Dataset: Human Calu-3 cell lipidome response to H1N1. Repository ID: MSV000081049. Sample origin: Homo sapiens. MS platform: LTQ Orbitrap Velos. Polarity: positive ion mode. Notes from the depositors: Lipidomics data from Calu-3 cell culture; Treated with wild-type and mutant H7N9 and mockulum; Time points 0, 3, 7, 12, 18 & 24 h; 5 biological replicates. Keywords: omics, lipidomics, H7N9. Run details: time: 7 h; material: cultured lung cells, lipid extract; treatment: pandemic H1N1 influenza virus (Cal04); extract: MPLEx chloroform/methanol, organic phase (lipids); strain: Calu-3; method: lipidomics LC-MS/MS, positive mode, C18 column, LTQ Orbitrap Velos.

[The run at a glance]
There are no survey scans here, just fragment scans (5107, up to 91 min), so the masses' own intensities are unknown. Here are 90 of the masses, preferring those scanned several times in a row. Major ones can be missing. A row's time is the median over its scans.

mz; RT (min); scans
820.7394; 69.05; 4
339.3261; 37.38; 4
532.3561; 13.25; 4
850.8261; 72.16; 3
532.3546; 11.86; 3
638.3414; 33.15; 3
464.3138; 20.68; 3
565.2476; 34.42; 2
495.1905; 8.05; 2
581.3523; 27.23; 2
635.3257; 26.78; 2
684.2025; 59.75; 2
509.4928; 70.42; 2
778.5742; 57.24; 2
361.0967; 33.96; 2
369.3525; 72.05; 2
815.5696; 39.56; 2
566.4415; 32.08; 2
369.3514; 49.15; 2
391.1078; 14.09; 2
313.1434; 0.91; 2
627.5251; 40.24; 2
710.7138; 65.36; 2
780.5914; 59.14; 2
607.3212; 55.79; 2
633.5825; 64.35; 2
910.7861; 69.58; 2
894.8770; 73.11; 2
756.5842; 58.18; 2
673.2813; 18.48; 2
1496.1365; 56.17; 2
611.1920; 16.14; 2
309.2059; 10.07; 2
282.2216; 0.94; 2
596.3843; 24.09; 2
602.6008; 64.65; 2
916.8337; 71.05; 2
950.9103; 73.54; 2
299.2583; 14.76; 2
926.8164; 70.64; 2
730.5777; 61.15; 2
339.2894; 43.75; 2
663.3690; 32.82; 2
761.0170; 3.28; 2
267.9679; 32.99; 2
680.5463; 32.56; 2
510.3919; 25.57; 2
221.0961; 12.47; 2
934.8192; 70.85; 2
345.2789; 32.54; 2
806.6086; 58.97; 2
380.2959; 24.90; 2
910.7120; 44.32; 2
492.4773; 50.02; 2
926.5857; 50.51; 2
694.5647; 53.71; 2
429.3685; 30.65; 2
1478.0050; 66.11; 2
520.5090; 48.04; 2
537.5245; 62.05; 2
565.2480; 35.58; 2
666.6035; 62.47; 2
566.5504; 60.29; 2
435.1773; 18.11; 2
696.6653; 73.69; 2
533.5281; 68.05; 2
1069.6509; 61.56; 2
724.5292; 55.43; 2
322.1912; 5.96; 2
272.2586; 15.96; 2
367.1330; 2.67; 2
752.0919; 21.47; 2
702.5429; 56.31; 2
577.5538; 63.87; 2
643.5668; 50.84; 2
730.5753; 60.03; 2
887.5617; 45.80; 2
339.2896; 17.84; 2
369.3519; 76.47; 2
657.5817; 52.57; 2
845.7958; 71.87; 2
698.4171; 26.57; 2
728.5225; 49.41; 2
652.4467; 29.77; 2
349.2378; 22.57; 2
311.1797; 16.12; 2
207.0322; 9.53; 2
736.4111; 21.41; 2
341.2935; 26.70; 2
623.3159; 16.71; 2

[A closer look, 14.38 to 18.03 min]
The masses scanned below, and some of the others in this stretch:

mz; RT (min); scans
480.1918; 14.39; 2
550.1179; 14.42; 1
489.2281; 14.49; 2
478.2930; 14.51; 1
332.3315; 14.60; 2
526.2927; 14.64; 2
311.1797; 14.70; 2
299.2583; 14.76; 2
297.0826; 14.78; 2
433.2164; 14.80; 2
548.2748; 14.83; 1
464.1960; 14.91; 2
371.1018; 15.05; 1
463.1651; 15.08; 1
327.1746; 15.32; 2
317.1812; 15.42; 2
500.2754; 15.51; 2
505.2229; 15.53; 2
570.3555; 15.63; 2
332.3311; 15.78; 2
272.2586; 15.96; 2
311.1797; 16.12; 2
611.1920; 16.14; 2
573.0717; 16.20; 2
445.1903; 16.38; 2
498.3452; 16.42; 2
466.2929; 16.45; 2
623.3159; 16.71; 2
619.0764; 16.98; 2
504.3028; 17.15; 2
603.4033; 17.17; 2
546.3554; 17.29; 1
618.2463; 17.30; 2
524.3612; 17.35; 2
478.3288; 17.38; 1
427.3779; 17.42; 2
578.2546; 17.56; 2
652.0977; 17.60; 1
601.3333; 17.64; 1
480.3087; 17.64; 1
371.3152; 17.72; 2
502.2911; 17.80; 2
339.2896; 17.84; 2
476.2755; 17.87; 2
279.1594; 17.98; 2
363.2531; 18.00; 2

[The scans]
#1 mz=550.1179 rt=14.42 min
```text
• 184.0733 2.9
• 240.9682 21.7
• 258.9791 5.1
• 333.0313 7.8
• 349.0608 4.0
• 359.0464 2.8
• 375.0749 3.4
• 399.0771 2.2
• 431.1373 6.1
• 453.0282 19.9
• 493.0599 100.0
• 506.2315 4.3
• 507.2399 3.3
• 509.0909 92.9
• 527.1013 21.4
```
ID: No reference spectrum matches. Formula candidates: C28H26NO7P2+ 0.82. Top candidate: [M+H]+ of C28H25NO7P2. If C28H26NO7P2+: peaks explained: 509.0909 C26H23O7P2+, 493.0599 C25H19O7P2+, 453.0282 C22H15O7P2+, 333.0313 C19H10O4P+.

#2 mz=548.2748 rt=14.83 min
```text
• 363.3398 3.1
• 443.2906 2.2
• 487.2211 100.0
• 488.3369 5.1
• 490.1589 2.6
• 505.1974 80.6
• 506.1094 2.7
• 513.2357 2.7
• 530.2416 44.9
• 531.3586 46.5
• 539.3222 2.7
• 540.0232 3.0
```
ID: Likely the lipid LPE 22:6 (C27H44NO7P, [M+Na]+). Another ion of the same compound would help confirm this.
Fragment ions:
- 487.2211: C25H37NaO6P+ loss of C2H7NO

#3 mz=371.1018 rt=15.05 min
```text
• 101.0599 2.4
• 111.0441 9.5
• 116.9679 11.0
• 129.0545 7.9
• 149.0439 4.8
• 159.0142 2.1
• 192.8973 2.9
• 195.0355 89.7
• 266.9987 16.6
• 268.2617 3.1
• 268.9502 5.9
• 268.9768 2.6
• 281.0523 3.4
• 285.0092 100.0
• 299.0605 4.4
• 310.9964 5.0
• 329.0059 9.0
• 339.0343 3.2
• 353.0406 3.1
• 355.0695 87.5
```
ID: Likely siloxane background ion.

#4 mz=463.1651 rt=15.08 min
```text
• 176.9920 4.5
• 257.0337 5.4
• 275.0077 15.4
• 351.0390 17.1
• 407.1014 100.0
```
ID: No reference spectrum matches. Formula candidates: C29H23N2O4+ 0.55. Top candidate: [M+H]+ of C29H22N2O4. Losses from the precursor: C4H8 to 407.1014.

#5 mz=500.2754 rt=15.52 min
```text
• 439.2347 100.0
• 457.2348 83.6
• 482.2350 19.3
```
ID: The ion is C23H44NNaO7P+. This scan alone may not settle the call. Much of the strong signal is not assigned to this ion.

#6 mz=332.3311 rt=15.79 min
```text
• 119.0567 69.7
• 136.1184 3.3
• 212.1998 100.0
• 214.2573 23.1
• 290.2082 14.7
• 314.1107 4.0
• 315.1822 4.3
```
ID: The ion is C23H42N+. This scan alone may not settle the call.

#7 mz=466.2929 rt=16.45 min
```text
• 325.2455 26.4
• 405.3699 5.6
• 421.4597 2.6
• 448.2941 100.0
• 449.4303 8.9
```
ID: The ion is C22H45NO7P+. This scan alone may not settle the call. Much of the strong signal is not assigned to this ion.

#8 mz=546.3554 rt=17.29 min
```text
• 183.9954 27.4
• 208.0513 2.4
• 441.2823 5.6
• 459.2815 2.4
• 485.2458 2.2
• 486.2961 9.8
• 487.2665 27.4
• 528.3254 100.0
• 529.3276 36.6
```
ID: The ion is C28H53NO7P+. This scan alone may not settle the call.

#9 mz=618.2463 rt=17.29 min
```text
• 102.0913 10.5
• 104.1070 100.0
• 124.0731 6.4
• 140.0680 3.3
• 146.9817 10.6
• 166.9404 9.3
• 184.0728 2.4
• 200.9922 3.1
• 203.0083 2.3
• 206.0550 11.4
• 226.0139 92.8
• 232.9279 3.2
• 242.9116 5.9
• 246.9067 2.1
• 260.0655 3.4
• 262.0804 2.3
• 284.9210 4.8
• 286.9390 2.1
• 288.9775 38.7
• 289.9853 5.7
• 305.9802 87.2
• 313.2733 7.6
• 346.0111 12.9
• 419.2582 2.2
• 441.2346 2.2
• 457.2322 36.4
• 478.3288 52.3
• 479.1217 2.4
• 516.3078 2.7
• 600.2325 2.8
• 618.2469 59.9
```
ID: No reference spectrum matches. No formula scored well. By mass alone: 104.1070 C5H14NO+, 102.0913 C5H12NO+.

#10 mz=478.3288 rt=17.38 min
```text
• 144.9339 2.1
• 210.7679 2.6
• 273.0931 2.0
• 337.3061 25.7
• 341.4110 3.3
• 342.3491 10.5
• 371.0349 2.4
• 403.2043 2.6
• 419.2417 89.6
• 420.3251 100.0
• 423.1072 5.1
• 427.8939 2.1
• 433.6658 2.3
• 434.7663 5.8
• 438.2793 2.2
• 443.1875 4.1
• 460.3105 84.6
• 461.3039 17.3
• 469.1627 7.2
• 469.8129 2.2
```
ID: Ion formula probably C24H49NO6P+. Another ion of the same compound would help confirm this.

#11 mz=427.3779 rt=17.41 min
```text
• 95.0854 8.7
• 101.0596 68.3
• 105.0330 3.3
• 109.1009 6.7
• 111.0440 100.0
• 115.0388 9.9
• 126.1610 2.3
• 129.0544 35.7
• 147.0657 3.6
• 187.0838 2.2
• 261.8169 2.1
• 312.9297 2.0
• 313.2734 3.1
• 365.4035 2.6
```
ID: C26H51O4+; most likely C26H50O4 as [M+H]+. No structure assigned. Class: Fatty Acyls.
Possible structures for C26H50O4 [M+H]+ (probability):
- 0.21 bis(8-methylnonyl) hexanedioate, CC(C)CCCCCCCOC(=O)CCCCC(=O)OCCCCCCCC(C)C
- 0.08 didecyl hexanedioate, CCCCCCCCCCOC(=O)CCCCC(=O)OCCCCCCCCCC
- 0.03 bis(5-methyl-2-propan-2-ylhexyl) hexanedioate, CC(C)CCC(COC(=O)CCCCC(=O)OCC(CCC(C)C)C(C)C)C(C)C
- 0.68 something else
Fragment ions:
- 95.0854: C7H11+
- 101.0596: C5H9O2+
- 109.1009: C8H13+
- 111.0440: C6H7O2+
- 115.0388: C5H7O3+
- 129.0544: C6H9O3+

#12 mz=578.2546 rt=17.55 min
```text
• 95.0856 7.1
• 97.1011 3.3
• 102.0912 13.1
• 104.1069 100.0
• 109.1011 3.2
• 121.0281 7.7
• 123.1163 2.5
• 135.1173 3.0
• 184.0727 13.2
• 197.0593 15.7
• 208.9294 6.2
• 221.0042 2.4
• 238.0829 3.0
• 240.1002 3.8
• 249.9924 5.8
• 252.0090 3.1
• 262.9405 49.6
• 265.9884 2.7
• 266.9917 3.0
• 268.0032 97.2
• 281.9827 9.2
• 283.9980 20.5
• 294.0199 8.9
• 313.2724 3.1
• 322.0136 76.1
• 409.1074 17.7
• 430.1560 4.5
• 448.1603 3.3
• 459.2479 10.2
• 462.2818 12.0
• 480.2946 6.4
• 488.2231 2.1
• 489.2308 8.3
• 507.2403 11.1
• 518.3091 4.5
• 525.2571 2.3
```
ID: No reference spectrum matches. No formula scored well. By mass alone: 104.1069 C5H14NO+, 102.0912 C5H12NO+, 95.0856 C7H11+.

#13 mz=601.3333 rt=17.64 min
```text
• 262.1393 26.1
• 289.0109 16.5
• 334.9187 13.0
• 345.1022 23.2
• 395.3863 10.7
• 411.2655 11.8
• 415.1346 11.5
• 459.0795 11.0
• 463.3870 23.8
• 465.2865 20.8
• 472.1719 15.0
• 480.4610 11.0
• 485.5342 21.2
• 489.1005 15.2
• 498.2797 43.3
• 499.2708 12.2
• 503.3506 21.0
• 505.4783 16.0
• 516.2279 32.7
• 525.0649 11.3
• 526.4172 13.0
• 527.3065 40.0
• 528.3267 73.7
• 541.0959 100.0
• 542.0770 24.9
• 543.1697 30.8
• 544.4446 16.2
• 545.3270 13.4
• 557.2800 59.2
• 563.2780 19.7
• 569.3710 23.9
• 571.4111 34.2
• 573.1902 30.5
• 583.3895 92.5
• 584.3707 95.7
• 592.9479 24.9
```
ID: Ion formula probably C27H54O12P+. Another ion of the same compound would help confirm this.

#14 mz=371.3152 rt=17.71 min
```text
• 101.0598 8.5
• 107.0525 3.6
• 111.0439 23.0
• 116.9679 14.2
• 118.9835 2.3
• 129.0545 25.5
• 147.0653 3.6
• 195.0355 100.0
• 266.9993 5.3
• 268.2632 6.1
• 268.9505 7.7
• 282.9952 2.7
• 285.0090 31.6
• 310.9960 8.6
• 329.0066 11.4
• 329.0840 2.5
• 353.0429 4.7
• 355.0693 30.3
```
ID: The ion is C22H43O4+.

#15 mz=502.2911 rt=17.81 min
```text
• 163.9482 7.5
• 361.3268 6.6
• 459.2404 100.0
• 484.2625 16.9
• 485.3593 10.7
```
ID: The ion is C23H46NNaO7P+. This scan alone may not settle the call. Much of the strong signal is not assigned to this ion.

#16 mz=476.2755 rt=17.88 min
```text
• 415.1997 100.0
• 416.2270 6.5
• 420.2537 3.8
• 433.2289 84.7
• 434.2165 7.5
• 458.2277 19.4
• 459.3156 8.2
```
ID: The ion is C21H44NNaO7P+. This scan alone may not settle the call. Much of the strong signal is not assigned to this ion.

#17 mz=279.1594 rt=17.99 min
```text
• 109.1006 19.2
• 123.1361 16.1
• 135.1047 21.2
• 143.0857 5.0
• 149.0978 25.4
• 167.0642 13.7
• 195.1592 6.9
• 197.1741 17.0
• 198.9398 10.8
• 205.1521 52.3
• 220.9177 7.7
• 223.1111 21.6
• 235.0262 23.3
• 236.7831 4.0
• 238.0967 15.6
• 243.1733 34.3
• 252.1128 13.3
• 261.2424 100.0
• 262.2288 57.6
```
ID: The ion is C16H23O4+. This scan alone may not settle the call.

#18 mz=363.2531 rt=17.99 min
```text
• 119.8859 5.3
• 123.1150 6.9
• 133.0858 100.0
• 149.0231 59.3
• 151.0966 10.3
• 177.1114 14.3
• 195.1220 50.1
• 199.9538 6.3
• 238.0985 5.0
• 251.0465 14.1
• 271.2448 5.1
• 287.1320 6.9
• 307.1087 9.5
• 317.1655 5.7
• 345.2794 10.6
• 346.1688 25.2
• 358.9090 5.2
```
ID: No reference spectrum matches. No formula scored well. By mass alone: 151.0966 C6H15O4+, 133.0858 C6H13O3+.

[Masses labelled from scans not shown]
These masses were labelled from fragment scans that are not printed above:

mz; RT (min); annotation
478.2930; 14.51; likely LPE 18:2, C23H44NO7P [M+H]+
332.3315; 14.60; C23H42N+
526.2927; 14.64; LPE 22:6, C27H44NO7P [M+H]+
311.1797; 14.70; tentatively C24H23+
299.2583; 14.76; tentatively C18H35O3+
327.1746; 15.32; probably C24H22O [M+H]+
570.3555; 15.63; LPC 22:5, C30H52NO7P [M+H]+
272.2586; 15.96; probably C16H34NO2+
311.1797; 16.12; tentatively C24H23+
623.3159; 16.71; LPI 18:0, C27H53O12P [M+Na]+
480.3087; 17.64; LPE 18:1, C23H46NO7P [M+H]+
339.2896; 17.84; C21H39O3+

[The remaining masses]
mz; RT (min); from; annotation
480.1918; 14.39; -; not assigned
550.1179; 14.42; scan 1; not assigned
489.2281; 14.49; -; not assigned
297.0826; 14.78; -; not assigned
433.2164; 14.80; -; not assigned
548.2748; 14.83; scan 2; likely LPE 22:6, C27H44NO7P [M+Na]+
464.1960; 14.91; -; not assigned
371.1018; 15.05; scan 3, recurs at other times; probably a siloxane background ion (perhaps background, or a peak's tail)
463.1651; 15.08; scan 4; not assigned
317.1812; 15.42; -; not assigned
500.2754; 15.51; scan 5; probably C23H44NNaO7P+ (the spectrum may be mixed)
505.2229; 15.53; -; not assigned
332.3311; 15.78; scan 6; probably C23H42N+
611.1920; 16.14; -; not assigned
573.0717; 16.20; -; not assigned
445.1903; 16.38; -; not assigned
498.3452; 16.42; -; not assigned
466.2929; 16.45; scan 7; probably C22H45NO7P+ (the spectrum may be mixed)
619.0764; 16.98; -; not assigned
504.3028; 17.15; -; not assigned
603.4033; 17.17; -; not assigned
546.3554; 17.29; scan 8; probably C28H53NO7P+
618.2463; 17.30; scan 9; not assigned
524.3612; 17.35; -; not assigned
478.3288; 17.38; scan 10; tentatively C24H49NO6P+
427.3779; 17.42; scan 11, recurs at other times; probably C26H50O4 [M+H]+ (perhaps background, or a peak's tail)
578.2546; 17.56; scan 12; not assigned
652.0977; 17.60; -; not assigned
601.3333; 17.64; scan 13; tentatively C27H54O12P+
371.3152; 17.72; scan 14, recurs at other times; probably C22H43O4+ (perhaps background, or a peak's tail)
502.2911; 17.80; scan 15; probably C23H46NNaO7P+ (the spectrum may be mixed)
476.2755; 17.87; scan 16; probably C21H44NNaO7P+ (the spectrum may be mixed)
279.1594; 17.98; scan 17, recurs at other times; probably C16H23O4+ (perhaps background, or a peak's tail)
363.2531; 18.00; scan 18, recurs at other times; not assigned (perhaps background, or a peak's tail)